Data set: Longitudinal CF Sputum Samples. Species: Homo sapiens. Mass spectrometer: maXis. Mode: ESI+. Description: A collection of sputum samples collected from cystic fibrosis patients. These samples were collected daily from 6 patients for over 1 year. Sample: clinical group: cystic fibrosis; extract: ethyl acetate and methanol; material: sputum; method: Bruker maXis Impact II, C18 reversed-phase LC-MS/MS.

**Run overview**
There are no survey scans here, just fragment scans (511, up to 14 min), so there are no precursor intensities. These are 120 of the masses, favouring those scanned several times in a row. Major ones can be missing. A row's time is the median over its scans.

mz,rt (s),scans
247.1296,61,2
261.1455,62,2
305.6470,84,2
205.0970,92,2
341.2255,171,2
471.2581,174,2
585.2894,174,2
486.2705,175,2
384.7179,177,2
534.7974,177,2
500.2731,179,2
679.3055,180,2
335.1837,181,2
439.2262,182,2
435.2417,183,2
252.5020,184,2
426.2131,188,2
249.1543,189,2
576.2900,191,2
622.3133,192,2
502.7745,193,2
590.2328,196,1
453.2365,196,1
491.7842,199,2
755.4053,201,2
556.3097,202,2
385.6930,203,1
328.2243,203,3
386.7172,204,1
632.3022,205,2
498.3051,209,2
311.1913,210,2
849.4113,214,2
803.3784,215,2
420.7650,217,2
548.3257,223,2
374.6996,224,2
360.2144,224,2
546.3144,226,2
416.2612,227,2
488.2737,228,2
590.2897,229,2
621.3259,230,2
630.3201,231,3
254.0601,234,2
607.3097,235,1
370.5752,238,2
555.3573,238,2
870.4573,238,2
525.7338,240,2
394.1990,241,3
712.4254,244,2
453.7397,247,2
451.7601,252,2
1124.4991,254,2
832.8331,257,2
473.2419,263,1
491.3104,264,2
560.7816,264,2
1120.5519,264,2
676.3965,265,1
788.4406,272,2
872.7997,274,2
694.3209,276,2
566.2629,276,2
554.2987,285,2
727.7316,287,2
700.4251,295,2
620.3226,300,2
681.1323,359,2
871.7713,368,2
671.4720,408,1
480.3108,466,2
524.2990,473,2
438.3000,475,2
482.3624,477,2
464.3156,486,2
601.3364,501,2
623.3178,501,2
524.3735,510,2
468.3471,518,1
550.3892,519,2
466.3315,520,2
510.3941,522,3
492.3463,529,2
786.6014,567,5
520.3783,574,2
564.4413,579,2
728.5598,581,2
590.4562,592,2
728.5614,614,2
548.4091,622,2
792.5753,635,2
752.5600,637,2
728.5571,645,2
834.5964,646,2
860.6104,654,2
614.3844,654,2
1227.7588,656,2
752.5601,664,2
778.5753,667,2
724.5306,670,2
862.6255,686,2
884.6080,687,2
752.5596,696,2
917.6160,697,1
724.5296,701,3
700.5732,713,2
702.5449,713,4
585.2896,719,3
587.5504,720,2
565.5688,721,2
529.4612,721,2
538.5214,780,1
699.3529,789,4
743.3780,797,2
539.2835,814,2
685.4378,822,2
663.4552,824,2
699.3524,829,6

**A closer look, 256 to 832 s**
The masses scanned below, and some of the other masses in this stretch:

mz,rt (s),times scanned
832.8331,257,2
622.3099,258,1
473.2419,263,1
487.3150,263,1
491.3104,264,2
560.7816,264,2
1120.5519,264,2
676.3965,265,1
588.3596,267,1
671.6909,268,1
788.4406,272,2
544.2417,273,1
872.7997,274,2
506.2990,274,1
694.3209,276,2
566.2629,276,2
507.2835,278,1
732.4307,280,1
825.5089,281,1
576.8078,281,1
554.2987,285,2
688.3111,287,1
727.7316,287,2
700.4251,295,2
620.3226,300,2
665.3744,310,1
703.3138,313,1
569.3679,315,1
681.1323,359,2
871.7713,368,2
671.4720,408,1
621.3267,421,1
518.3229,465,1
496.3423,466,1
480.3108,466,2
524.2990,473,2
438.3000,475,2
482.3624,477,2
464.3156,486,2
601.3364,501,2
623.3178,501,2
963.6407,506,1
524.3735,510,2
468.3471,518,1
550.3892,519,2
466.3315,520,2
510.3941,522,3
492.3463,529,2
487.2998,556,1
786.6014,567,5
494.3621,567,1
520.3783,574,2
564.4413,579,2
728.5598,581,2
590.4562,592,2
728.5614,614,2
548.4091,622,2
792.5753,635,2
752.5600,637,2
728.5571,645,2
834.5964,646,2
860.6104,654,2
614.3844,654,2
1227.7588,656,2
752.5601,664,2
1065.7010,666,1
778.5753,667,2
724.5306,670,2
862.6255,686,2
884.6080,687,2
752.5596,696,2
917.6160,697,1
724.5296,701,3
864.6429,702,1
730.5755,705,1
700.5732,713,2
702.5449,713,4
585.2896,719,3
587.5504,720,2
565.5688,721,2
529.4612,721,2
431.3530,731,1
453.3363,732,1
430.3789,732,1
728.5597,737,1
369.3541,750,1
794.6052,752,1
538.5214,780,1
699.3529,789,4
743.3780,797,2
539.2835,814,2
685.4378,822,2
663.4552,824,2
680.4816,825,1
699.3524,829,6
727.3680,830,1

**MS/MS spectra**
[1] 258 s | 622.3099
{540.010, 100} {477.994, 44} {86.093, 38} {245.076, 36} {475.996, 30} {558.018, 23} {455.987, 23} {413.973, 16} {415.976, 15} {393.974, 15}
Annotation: Composition C29H44N5O10+; not identified further. This scan alone may not settle the call.

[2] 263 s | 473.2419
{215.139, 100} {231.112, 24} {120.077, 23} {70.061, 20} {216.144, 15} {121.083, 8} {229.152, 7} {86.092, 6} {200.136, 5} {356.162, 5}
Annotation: Likely formula C24H32N4O6 ([M+H]+, ion C24H33N4O6+). This scan alone may not settle the call. Confidence 0.86.
Fragment ions:
215.139: C10H19N2O3+
231.112: C13H15N2O2+
Structure candidates for C24H32N4O6 [M+H]+, most likely first:
0.14 CC(C)C(NC(=O)C1CCCN1C(=O)C(Cc1ccccc1)NC(=O)C1CCC(=O)N1)C(=O)O (in silico)
0.86 not listed

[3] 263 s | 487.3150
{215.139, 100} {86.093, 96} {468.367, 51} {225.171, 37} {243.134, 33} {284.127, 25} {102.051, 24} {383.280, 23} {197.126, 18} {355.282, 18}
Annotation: Likely formula C23H42N4O7 ([M+H]+, ion C23H43N4O7+).

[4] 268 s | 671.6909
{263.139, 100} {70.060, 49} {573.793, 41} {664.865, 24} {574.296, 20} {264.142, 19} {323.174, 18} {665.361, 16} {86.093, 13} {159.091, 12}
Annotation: Low-mass fragments fit 159.091 C10H11N2+.

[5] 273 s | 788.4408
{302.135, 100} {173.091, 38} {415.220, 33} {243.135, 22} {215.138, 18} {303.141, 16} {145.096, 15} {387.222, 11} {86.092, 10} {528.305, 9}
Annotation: Low-mass fragments fit 173.091 C7H13N2O3+, 145.096 C6H13N2O2+.

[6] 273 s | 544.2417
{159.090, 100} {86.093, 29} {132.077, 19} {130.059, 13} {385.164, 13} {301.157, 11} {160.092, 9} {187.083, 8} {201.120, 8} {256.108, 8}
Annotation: Best ion formula, uncertain: C26H34N5O8+.

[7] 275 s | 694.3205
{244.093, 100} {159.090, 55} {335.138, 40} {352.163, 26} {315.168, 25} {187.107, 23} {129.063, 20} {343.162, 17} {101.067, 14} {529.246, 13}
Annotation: Likely formula C34H43N7O9 ([M+H]+, ion C34H44N7O9+). Confidence 0.84.
Fragment ions:
187.107: C8H15N2O3+
335.138: C20H19N2O3+
352.163: C20H22N3O3+

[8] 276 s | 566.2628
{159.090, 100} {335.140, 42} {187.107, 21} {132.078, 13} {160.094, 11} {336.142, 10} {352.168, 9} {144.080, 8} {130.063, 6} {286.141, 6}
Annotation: Likely formula C29H35N5O7 ([M+H]+, ion C29H36N5O7+).

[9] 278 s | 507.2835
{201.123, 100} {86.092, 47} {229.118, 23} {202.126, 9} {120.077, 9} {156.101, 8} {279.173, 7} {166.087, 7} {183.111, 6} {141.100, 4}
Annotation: [M+H]+ of C25H38N4O7; a weak lead is CC(C)CC(NC(=O)C(NC(=O)C(N)CCC(=O)O)C(C)C)C(=O)NC(Cc1ccccc1)C(=O)O or something close to it. Confidence 0.53. Class: Polypeptides.
Fragment ions:
156.101: C8H14NO2+
183.111: C9H15N2O2+
201.123: C9H17N2O3+
229.118: C10H17N2O4+
279.173: C20H23O+

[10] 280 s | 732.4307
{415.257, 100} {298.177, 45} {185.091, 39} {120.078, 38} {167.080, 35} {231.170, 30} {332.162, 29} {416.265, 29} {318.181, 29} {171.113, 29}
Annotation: Likely formula C36H57N7O9 ([M+H]+, ion C36H58N7O9+). Confidence 0.88.
Fragment ions:
167.080: C6H9N5O+•
171.113: C8H15N2O2+
185.091: C8H13N2O3+
231.170: C11H23N2O3+
318.181: C17H24N3O3+
415.257: C24H35N2O4+

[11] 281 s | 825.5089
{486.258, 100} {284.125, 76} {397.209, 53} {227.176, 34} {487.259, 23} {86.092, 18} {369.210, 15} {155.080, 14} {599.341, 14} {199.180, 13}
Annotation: Best ion formula, uncertain: C39H69N8O11+. Confidence 0.76.
Fragment ions:
155.080: C5H9N5O+•
199.180: C11H23N2O+
227.176: C12H23N2O2+
284.125: C13H14N7O+
486.258: C26H36N3O6+

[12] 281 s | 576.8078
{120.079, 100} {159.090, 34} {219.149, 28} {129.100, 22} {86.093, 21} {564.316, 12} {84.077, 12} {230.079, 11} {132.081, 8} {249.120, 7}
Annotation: Low-mass fragments fit 132.081 C9H10N+.

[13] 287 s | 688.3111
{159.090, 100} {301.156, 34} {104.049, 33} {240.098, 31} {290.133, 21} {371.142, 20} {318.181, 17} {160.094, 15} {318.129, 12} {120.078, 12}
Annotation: Low-mass fragments fit 104.049 C7H6N+.

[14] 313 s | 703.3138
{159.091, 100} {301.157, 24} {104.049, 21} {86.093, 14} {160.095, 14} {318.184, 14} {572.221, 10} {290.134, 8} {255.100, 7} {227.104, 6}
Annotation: Best ion formula, uncertain: C33H47N6O9S+. Confidence 0.62.
Fragment ions:
104.049: C7H6N+
159.091: C10H11N2+
290.134: C11H20N3O6+
572.221: C32H34N3O5S+

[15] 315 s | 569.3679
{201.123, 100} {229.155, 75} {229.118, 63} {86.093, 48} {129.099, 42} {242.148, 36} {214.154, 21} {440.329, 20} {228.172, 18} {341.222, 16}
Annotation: Best ion formula, uncertain: C27H49N6O7+. Confidence 0.71.
Fragment ions:
201.123: C9H17N2O3+
214.154: C10H20N3O2+
229.155: C11H21N2O3+
242.148: C11H20N3O3+

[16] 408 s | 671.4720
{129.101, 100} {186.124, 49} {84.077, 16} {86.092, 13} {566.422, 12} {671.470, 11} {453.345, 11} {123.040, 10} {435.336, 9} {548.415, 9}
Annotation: Likely formula C33H62N6O8 ([M+H]+, ion C33H63N6O8+). Confidence 0.81. Class: Polypeptides.
Fragment ions:
186.124: C8H16N3O2+
453.345: C24H45N4O4+
671.470: C33H63N6O8+ (precursor)

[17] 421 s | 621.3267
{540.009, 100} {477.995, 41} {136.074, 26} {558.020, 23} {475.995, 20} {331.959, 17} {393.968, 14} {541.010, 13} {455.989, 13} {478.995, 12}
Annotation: Best ion formula, uncertain: C29H45N6O9+. This scan alone may not settle the call. Much of the strong signal is not assigned to this ion.

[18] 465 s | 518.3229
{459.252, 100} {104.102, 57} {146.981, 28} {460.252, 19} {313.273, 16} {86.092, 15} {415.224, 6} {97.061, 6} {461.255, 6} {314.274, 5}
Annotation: Composition C24H50NNaO7P+; not identified further.

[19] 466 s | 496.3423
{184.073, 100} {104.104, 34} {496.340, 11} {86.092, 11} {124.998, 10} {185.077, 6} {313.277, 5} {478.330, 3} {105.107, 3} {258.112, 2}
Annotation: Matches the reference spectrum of LPC 16:0: C24H50NO7P, ion [M+H]+. Compound class: lysophosphatidylcholine.
Fragment ions:
184.073: C5H15NO4P+
478.330: C24H49NO6P+ loss of H2O
496.340: C24H51NO7P+ (precursor)

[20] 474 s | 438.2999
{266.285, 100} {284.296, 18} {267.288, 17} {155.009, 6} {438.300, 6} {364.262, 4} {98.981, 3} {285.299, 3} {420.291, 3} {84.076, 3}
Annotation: Best ion formula, uncertain: C21H45NO6P+. This ion alone may not settle the call.

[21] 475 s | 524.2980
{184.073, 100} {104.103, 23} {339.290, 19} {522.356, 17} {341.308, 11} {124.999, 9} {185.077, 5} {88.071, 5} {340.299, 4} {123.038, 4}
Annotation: Likely formula C24H46NO9P ([M+H]+, ion C24H47NO9P+). This scan alone may not settle the call. Confidence 0.76.
Fragment ions:
124.999: C2H6O4P+
184.073: C5H15NO4P+
339.290: C21H39O3+

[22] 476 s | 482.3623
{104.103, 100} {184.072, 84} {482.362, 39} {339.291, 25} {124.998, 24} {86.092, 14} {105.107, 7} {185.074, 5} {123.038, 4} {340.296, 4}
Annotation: Composition C24H53NO6P+; not identified further. This scan alone may not settle the call.

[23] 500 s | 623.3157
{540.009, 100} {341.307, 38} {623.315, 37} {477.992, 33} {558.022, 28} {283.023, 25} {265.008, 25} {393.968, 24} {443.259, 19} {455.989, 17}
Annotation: Best ion formula, uncertain: C27H53NaO12P+. This scan alone may not settle the call.

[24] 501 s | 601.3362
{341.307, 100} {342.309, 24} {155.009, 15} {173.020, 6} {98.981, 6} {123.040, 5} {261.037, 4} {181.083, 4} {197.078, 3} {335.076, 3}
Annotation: Best ion formula, uncertain: C27H54O12P+. This ion alone may not settle the call.

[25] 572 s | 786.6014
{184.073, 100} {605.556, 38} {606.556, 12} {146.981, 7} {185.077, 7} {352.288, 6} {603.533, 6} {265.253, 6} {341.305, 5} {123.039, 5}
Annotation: Composition C44H85NO8P+; not identified further. Confidence 0.96. Class: Glycerophospholipids. This scan alone may not settle the call.
Fragment ions:
184.073: C5H15NO4P+
265.253: C18H33O+
341.305: C21H41O3+
603.533: C39H71O4+

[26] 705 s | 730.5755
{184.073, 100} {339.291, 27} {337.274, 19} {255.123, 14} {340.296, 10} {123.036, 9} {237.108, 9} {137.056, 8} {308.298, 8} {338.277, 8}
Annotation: Best ion formula, uncertain: C41H81NO7P+. Confidence 0.69.
Fragment ions:
184.073: C5H15NO4P+
337.274: C21H37O3+
339.291: C24H37N+•

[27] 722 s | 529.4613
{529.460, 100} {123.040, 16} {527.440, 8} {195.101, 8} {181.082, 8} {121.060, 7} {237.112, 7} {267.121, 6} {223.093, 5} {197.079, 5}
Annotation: Composition C33H62NaO3+; not identified further. This ion alone may not settle the call.

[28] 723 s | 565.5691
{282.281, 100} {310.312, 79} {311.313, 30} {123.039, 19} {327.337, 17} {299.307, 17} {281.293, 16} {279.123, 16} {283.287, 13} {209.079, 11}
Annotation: Best ion formula, uncertain: C36H73N2O2+.

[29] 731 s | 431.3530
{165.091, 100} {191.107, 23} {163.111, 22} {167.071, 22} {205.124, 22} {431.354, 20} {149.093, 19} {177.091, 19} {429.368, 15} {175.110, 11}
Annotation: Ranked ion formulas (unconfirmed): C28H47O3+, score 0.66. If C28H47O3+: assigned ions: 191.107 C12H15O2+, 177.091 C11H13O2+, 175.110 C12H15O+, 167.071 C9H11O3+, 165.091 C10H13O2+, 163.111 C11H15O+.

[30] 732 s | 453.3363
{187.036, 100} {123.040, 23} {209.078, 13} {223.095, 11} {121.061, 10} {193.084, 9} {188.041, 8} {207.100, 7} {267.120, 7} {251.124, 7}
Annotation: Best ion formula, uncertain: C28H46NaO3+. Confidence 0.59.
Fragment ions:
187.036: C9H8NaO3+
193.084: C11H13O3+
207.100: C12H15O3+
Structure candidates for C28H46O3 [M+Na]+, most likely first:
0.11 Cc1cc(O)c(C=O)c2c1OC(C)(CCCC(C)CCCC(C)CCCC(C)C)CC2
0.06 CC(=CCC1=C(O)C(C)=C(C)C(=O)C1=O)CCCC(C)CCCC(C)CCCC(C)C
0.05 Cc1c(O)cc2c(c1C)OC(C)(CCCC(C)CCCC(C)CCCC(C)C)CC2=O
0.05 CC(=O)c1c(O)ccc2c1OC(C)(CCCC(C)CCCC(C)CCCC(C)C)CC2
0.05 Cc1c(O)cc2c(c1C=O)OC(C)(CCCC(C)CCCC(C)CCCC(C)C)CC2
0.68 not listed

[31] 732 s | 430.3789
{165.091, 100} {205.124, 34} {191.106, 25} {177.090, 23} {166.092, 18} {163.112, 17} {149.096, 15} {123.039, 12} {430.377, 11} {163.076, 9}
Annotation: Best ion formula, uncertain: C29H49O2+. What was isolated is the M+1 isotope of that ion. Confidence 0.82.

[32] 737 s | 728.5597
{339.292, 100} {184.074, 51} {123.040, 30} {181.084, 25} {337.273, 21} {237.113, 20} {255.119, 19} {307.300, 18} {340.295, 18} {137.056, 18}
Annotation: Best ion formula, uncertain: C41H79NO7P+. Confidence 0.59. Class: Glycerophospholipids.
Fragment ions:
237.113: C13H17O4+
307.300: C21H39O+
337.273: C21H37O3+
339.292: C24H37N+•

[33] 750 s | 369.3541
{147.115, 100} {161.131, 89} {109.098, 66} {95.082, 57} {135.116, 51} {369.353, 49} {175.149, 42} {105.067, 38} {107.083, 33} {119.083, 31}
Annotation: Composition C27H45+; not identified further. This scan alone may not settle the call. Much of the strong signal is not assigned to this ion.

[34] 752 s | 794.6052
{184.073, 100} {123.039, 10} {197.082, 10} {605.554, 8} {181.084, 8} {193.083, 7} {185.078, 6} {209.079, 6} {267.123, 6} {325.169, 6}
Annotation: Likely formula C46H84NO7P ([M+H]+, ion C46H85NO7P+). Confidence 0.76. Class: Glycerophospholipids.
Fragment ions:
184.073: C5H15NO4P+
197.082: C13H11NO+•
209.079: C11H13O4+

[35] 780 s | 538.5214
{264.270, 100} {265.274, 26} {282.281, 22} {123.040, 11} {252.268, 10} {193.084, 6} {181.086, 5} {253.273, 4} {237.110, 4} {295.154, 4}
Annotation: Composition C34H68NO3+; not identified further. This scan alone may not settle the call.

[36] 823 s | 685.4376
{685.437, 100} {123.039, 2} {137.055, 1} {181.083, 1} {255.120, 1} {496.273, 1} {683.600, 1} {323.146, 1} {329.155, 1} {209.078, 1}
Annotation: Composition C42H63NaO4P+; not identified further. This ion alone may not settle the call.

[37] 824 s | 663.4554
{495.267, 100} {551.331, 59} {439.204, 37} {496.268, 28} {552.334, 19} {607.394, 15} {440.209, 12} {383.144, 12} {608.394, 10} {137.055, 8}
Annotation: [M+H]+ of C42H63O4P; best candidate, uncertain: Tris(2,4-di-tert-butylphenyl)phosphate, CC(C)(C)c1ccc(OP(=O)(Oc2ccc(C(C)(C)C)cc2C(C)(C)C)Oc2ccc(C(C)(C)C)cc2C(C)(C)C)c(C(C)(C)C)c1.

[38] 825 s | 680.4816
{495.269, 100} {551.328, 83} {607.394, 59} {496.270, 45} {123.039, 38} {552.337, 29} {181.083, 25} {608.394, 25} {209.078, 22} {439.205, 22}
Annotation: Elutes with scan 37, and together they fit one molecule, C42H63O4P, as [M+H]+ there and [M+NH4]+ here. The ion is then C42H67NO4P+.

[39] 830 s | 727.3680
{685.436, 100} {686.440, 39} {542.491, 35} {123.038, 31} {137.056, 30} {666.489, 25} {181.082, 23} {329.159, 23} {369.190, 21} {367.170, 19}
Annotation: Best ion formula, uncertain: C38H56NaO12+.

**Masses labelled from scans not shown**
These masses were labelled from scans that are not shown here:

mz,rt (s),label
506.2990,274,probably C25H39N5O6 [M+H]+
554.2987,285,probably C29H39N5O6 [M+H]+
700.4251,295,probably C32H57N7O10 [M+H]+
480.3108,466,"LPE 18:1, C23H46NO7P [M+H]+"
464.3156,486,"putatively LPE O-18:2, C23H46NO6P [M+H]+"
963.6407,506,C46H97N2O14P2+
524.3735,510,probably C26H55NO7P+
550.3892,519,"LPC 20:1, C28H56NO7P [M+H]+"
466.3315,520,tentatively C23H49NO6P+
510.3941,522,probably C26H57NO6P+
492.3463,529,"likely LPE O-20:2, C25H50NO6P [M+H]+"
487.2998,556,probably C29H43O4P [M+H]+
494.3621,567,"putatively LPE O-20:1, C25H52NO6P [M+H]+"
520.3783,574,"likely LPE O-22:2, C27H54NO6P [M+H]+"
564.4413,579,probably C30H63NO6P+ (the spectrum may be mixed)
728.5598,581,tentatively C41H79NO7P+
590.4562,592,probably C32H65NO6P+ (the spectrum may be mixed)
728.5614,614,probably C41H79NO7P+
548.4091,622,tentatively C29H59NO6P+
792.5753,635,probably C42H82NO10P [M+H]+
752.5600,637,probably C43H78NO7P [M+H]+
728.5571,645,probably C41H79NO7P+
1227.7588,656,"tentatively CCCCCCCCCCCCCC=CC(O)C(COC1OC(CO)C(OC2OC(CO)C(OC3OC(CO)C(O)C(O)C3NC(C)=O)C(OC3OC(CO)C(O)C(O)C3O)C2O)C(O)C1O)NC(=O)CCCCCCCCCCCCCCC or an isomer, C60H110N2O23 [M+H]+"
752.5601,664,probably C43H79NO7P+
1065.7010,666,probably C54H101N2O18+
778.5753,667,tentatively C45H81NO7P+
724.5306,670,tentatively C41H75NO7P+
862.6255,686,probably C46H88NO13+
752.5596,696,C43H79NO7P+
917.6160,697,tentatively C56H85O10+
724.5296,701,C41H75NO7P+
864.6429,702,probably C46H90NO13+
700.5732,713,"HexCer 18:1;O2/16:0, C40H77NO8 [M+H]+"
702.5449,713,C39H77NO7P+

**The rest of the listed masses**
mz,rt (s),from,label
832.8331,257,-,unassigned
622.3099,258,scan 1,probably C29H44N5O10+
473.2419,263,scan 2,probably C24H32N4O6 [M+H]+
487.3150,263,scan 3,probably C23H42N4O7 [M+H]+
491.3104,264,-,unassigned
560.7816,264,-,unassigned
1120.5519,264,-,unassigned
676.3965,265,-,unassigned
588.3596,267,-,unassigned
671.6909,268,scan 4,unassigned
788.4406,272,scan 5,unassigned
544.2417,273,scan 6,tentatively C26H34N5O8+
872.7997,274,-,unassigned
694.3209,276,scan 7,probably C34H43N7O9 [M+H]+
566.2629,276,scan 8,probably C29H35N5O7 [M+H]+
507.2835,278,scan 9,"tentatively CC(C)CC(NC(=O)C(NC(=O)C(N)CCC(=O)O)C(C)C)C(=O)NC(Cc1ccccc1)C(=O)O or an isomer, C25H38N4O7 [M+H]+"
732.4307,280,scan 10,probably C36H57N7O9 [M+H]+
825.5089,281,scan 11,tentatively C39H69N8O11+
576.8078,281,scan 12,unassigned
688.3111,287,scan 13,unassigned
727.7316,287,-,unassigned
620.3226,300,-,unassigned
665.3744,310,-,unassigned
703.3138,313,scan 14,tentatively C33H47N6O9S+
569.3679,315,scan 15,tentatively C27H49N6O7+
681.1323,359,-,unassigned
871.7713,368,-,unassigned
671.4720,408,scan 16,probably C33H62N6O8 [M+H]+
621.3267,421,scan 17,tentatively C29H45N6O9+ (the spectrum may be mixed)
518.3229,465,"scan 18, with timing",probably [M+Na]+ of the molecule that gives 496.3423 (putatively LPC 16:0)
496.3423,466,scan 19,"putatively LPC 16:0, C24H50NO7P [M+H]+"
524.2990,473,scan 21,probably C24H46NO9P [M+H]+
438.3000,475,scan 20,tentatively C21H45NO6P+
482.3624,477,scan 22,probably C24H53NO6P+
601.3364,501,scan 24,tentatively C27H54O12P+
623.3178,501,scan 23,tentatively C27H53NaO12P+
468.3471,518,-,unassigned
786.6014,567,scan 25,probably C44H85NO8P+
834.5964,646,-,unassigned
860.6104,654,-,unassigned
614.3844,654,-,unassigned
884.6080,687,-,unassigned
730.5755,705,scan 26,tentatively C41H81NO7P+
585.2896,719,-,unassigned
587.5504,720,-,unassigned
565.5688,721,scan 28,tentatively C36H73N2O2+
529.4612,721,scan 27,probably C33H62NaO3+
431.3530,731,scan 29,unassigned
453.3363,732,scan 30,tentatively C28H46NaO3+
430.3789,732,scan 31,perhaps an isotope peak of C29H49O2+
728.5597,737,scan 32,tentatively C41H79NO7P+
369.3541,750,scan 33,probably C27H45+ (the spectrum may be mixed)
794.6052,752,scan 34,probably C46H84NO7P [M+H]+
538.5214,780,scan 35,probably C34H68NO3+
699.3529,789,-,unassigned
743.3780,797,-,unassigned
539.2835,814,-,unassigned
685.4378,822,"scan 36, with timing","probably [M+Na]+ of the molecule that gives 663.4552 (tentatively Tris(2,4-di-tert-butylphenyl)phosphate), usually a lab contaminant"
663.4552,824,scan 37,"tentatively Tris(2,4-di-tert-butylphenyl)phosphate, C42H63O4P [M+H]+, usually a lab contaminant"
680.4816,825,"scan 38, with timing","probably [M+NH4]+ of the molecule that gives 663.4552 (tentatively Tris(2,4-di-tert-butylphenyl)phosphate), usually a lab contaminant"
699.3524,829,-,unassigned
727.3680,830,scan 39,tentatively C38H56NaO12+

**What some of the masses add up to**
- At 466 s, 2 masses probably come from one molecule, putatively LPC 16:0 (C24H50NO7P): 496.3423 [M+H]+ and 518.3229 [M+Na]+.
- At 824 s, 3 masses probably come from one molecule, tentatively Tris(2,4-di-tert-butylphenyl)phosphate (C42H63O4P), usually a lab contaminant: 663.4552 [M+H]+, 685.4378 [M+Na]+ and 680.4816 [M+NH4]+.